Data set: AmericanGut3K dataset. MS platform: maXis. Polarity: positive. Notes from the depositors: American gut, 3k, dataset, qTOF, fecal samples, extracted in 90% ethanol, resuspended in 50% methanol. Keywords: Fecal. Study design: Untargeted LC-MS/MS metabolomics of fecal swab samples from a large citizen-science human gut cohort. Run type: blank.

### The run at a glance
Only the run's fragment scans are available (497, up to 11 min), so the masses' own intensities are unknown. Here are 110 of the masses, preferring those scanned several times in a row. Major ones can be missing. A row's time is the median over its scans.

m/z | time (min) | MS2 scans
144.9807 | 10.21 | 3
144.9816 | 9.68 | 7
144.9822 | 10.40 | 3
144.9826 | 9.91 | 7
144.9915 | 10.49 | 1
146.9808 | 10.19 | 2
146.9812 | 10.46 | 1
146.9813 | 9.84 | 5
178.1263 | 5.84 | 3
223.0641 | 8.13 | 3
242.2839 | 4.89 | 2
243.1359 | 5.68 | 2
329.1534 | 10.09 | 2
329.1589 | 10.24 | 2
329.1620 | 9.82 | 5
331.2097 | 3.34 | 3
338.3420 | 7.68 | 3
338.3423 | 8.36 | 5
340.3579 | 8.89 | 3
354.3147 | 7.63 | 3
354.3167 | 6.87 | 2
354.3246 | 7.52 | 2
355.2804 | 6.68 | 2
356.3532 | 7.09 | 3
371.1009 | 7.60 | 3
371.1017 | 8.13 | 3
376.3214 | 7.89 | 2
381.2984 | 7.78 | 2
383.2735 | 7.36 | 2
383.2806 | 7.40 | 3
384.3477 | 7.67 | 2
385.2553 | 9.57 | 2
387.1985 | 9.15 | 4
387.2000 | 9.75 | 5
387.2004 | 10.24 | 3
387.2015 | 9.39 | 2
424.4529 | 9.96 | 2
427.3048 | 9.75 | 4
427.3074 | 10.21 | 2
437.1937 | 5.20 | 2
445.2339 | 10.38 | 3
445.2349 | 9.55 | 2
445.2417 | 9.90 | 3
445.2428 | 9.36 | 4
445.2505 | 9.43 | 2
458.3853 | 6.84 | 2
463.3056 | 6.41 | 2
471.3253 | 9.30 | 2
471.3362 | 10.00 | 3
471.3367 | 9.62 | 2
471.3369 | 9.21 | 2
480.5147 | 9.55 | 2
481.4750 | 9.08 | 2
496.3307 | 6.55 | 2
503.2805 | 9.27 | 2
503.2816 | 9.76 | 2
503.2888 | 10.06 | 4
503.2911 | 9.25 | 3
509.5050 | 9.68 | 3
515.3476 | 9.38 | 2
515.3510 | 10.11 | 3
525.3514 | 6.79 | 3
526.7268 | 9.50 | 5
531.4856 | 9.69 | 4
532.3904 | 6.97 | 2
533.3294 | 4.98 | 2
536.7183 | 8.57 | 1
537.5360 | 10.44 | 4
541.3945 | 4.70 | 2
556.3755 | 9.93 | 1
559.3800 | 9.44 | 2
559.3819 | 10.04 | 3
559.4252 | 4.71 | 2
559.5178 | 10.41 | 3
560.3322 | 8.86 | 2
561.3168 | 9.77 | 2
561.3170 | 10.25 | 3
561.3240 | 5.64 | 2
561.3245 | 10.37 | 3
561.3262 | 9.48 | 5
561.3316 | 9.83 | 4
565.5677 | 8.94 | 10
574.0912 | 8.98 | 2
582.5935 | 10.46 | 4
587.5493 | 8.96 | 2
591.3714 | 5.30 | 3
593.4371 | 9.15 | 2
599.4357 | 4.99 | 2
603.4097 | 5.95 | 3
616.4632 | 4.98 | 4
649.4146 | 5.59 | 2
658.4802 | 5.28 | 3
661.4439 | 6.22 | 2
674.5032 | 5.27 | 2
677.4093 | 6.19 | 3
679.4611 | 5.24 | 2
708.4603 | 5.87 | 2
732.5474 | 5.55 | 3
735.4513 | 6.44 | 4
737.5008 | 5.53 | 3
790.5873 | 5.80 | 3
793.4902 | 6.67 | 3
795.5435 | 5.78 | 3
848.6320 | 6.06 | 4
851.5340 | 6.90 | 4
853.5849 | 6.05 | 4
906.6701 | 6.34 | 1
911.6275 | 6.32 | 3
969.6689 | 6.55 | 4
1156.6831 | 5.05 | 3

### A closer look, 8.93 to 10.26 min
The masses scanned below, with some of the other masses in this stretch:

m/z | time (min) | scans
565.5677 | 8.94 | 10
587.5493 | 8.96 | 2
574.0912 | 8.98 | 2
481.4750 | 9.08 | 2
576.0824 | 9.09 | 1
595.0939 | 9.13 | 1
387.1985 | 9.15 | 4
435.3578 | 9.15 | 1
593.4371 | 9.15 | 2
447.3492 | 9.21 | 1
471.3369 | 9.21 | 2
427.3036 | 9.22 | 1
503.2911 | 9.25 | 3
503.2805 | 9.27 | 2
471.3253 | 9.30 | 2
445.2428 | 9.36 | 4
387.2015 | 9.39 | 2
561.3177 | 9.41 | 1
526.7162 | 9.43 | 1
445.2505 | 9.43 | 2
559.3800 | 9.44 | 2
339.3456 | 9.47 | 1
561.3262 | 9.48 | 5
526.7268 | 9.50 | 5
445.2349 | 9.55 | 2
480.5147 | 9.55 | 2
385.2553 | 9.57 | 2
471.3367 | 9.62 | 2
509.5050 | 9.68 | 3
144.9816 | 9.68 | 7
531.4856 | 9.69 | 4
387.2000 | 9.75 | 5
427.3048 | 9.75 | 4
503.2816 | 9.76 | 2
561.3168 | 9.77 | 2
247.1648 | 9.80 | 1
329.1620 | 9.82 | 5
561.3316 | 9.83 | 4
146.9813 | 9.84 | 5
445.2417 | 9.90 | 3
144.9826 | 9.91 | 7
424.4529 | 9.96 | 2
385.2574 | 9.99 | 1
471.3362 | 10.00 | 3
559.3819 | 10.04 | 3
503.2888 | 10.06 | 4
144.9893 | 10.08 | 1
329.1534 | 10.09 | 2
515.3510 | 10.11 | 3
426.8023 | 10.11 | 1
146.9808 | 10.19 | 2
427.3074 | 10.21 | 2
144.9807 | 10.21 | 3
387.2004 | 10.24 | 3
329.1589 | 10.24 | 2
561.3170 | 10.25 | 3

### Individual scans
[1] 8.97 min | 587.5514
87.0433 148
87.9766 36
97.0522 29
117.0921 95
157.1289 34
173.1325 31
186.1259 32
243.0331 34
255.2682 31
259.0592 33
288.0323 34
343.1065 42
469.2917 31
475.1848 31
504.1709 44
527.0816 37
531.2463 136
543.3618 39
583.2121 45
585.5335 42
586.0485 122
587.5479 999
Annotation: Tentative composition C36H72N2NaO2+. Another ion of the same compound would help confirm this.

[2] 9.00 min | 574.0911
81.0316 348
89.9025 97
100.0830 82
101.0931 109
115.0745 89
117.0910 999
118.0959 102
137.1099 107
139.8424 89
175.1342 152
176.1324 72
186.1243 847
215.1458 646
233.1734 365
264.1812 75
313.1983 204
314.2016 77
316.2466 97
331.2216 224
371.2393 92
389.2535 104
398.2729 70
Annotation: Small ions: 117.0910 C6H13O2+.

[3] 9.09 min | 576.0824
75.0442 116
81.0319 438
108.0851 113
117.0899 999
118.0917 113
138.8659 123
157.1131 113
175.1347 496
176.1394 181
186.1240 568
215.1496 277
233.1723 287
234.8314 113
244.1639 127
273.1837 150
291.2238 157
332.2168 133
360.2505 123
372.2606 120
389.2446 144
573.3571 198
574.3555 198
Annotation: Small ions: 75.0442 C3H7O2+.

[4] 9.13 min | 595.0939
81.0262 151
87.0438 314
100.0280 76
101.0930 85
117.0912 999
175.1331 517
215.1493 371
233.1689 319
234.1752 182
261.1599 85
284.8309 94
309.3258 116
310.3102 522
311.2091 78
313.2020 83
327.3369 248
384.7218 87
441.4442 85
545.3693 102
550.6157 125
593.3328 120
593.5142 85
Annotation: Small ions: 117.0912 C6H13O2+, 87.0438 C4H7O2+.

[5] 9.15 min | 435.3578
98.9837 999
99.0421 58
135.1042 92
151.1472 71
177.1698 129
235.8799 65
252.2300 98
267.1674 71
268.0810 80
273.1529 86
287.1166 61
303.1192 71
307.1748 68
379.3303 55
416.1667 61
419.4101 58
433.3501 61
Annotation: [M+H]+ of C24H51O4P; a weak lead is Tris(2-ethylhexyl)phosphate, CCCCC(CC)COP(=O)(OCC(CC)CCCC)OCC(CC)CCCC or something close to it. Confidence 0.51. Likely class: Organic phosphoric acids and derivatives. This scan alone may not settle the call.
Fragment ions: m/z 379.3303 C21H48O3P+ loss of C3H4O | m/z 151.1472 C11H19+ | m/z 98.9837 H4O4P+
Structure candidates for C24H51O4P [M+H]+, most likely first: Tris(2-ethylhexyl)phosphate, CCCCC(CC)COP(=O)(OCC(CC)CCCC)OCC(CC)CCCC: 0.27 | didodecyl hydrogen phosphate, CCCCCCCCCCCCOP(=O)(O)OCCCCCCCCCCCC: 0.07 | trioctyl phosphate, CCCCCCCCOP(=O)(OCCCCCCCC)OCCCCCCCC: 0.05 | other: 0.61

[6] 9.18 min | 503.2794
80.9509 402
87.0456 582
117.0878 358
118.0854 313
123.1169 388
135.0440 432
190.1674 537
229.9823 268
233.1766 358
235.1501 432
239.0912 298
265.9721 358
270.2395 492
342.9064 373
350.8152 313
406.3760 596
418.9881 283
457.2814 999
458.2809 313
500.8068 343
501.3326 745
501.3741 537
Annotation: Small ions: 123.1169 C9H15+, 118.0854 C5H12NO2+.

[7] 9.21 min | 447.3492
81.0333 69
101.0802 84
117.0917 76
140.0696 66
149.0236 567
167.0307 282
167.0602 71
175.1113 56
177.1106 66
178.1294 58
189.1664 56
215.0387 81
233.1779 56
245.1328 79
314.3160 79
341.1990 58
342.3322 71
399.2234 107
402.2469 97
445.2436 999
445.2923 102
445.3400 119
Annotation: Tentative composition C28H47O4+. This scan alone may not settle the call. Some main peaks are unassigned, so the spectrum may be mixed.

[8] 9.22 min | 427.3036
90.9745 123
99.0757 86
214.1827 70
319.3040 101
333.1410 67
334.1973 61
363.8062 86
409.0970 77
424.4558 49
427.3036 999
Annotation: Tentative composition C22H44NaO6+. This scan alone may not settle the call.

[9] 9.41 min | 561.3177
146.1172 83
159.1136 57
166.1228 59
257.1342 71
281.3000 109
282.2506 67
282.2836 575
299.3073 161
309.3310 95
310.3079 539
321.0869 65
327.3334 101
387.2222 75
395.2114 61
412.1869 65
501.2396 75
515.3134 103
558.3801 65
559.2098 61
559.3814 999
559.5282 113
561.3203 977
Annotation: Losses from the precursor: CH2O2 to 515.3134. Small ions: 166.1228 C10H16NO+.

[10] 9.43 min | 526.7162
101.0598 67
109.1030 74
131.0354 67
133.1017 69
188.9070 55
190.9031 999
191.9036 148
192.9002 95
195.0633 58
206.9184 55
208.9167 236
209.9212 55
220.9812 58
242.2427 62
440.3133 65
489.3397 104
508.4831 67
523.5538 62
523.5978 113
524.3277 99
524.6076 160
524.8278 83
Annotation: Small ions: 133.1017 C10H13+, 101.0598 C5H9O2+.

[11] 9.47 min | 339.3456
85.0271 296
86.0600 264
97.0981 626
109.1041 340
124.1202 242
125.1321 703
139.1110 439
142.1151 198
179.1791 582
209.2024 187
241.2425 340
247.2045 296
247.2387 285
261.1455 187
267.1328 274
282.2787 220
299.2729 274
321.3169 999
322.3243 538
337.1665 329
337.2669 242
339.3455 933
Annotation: Small ions: 125.1321 C9H17+, 86.0600 C4H8NO+.

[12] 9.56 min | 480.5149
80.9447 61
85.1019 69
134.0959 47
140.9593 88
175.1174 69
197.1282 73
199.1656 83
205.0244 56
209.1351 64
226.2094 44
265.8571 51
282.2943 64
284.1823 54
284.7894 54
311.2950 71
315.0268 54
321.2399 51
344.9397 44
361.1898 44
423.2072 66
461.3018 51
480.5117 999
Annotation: Tentative composition C32H66NO+. This scan alone may not settle the call.

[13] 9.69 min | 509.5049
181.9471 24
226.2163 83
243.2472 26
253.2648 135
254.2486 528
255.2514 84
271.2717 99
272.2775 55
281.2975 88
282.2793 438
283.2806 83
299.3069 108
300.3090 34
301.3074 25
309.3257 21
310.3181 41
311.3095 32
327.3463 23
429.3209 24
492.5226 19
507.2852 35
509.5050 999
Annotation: Tentative composition C32H65N2O2+. This scan alone may not settle the call. Confidence 0.78.
Fragment ions: m/z 509.5050 C32H65N2O2+ precursor | m/z 309.3257 C20H41N2+ | m/z 299.3069 C18H39N2O+ | m/z 282.2793 C18H36NO+ | m/z 254.2486 C16H32NO+ | m/z 253.2648 C16H33N2+ | m/z 226.2163 C14H28NO+
Structure candidates for C32H64N2O2 [M+H]+, most likely first: N-[2-(tetradecanoylamino)ethyl]hexadecanamide, CCCCCCCCCCCCCCCC(=O)NCCNC(=O)CCCCCCCCCCCCC: 0.09 | N-[4-(tetradecanoylamino)butyl]tetradecanamide, CCCCCCCCCCCCCC(=O)NCCCCNC(=O)CCCCCCCCCCCCC: 0.03 | other: 0.88

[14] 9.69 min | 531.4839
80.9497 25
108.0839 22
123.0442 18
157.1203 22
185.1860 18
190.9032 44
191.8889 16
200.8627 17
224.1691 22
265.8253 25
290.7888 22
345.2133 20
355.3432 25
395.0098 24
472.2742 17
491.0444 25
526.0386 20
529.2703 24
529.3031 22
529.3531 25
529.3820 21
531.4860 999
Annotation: The ion is C32H64N2NaO2+. Another ion of the same compound would help confirm this.

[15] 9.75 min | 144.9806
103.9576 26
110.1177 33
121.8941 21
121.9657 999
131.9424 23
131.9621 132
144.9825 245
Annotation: Reads as inorganic or metal-containing ion. Confidence 0.80.

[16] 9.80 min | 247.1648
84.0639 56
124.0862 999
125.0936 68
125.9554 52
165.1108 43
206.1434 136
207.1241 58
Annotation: Tentative composition C12H19N6+. This scan alone may not settle the call. Confidence 0.82.
Fragment ions: m/z 124.0862 C6H10N3+

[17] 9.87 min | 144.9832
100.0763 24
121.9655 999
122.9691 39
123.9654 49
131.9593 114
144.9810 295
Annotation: Reads as inorganic or metal-containing ion. Confidence 0.80.

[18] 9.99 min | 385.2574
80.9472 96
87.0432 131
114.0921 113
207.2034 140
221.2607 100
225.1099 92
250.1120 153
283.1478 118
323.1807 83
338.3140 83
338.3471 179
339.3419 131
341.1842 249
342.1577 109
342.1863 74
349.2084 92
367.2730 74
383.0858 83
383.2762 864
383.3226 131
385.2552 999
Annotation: Small ions: 114.0921 C6H12NO+, 87.0432 C4H7O2+.

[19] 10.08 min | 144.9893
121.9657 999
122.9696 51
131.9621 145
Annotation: Reads as inorganic or metal-containing ion. Confidence 0.80.

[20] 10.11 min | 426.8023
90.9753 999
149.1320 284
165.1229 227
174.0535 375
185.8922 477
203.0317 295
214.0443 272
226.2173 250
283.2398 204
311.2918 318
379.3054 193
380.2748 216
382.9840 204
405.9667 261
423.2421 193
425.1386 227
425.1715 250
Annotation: Small ions: 165.1229 C6H17N2O3+, 149.1320 C11H17+.

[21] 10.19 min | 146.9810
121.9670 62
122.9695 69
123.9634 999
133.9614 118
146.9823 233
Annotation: Reads as inorganic or metal-containing ion. Confidence 0.80.

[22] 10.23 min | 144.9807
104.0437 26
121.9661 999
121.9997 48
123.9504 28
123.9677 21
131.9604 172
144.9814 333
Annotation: Reads as inorganic or metal-containing ion. Confidence 0.80.

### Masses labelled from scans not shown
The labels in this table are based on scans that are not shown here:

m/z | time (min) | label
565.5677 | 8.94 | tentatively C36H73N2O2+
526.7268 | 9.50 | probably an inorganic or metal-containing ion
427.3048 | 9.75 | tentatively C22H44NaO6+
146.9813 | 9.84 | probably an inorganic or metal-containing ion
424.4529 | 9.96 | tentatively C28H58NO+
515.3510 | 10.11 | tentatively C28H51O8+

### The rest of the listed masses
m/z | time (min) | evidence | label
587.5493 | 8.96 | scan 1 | tentatively C36H72N2NaO2+
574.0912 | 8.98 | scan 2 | unassigned
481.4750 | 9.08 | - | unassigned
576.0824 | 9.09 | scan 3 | unassigned
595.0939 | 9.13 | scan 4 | unassigned
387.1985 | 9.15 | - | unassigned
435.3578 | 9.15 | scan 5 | tentatively Tris(2-ethylhexyl)phosphate or an isomer, C24H51O4P [M+H]+, usually a lab contaminant
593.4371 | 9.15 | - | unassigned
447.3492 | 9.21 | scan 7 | tentatively C28H47O4+ (the spectrum may be mixed)
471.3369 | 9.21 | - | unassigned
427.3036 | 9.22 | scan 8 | tentatively C22H44NaO6+
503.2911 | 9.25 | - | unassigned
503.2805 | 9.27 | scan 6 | unassigned
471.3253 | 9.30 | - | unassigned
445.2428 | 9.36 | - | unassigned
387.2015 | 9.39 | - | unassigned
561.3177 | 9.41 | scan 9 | unassigned
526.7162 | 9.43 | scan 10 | unassigned
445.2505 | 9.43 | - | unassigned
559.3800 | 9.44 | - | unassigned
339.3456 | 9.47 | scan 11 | unassigned
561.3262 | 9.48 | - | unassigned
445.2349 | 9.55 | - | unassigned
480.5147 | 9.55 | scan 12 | tentatively C32H66NO+
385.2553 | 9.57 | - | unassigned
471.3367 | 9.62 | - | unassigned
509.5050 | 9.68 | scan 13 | tentatively C32H65N2O2+
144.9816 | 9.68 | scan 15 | probably an inorganic or metal-containing ion
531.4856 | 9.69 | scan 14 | probably C32H64N2NaO2+
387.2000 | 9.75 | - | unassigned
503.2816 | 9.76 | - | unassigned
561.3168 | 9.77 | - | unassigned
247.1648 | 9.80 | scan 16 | tentatively C12H19N6+
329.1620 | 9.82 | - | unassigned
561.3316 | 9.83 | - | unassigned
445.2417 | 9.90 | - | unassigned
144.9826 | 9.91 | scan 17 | probably an inorganic or metal-containing ion
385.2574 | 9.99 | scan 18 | unassigned
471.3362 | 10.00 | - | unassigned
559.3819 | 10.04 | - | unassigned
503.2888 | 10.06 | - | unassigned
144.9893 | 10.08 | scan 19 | probably an inorganic or metal-containing ion
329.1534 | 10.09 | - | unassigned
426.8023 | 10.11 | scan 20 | unassigned
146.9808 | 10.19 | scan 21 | probably an inorganic or metal-containing ion
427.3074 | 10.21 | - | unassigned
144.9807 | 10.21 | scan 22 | probably an inorganic or metal-containing ion
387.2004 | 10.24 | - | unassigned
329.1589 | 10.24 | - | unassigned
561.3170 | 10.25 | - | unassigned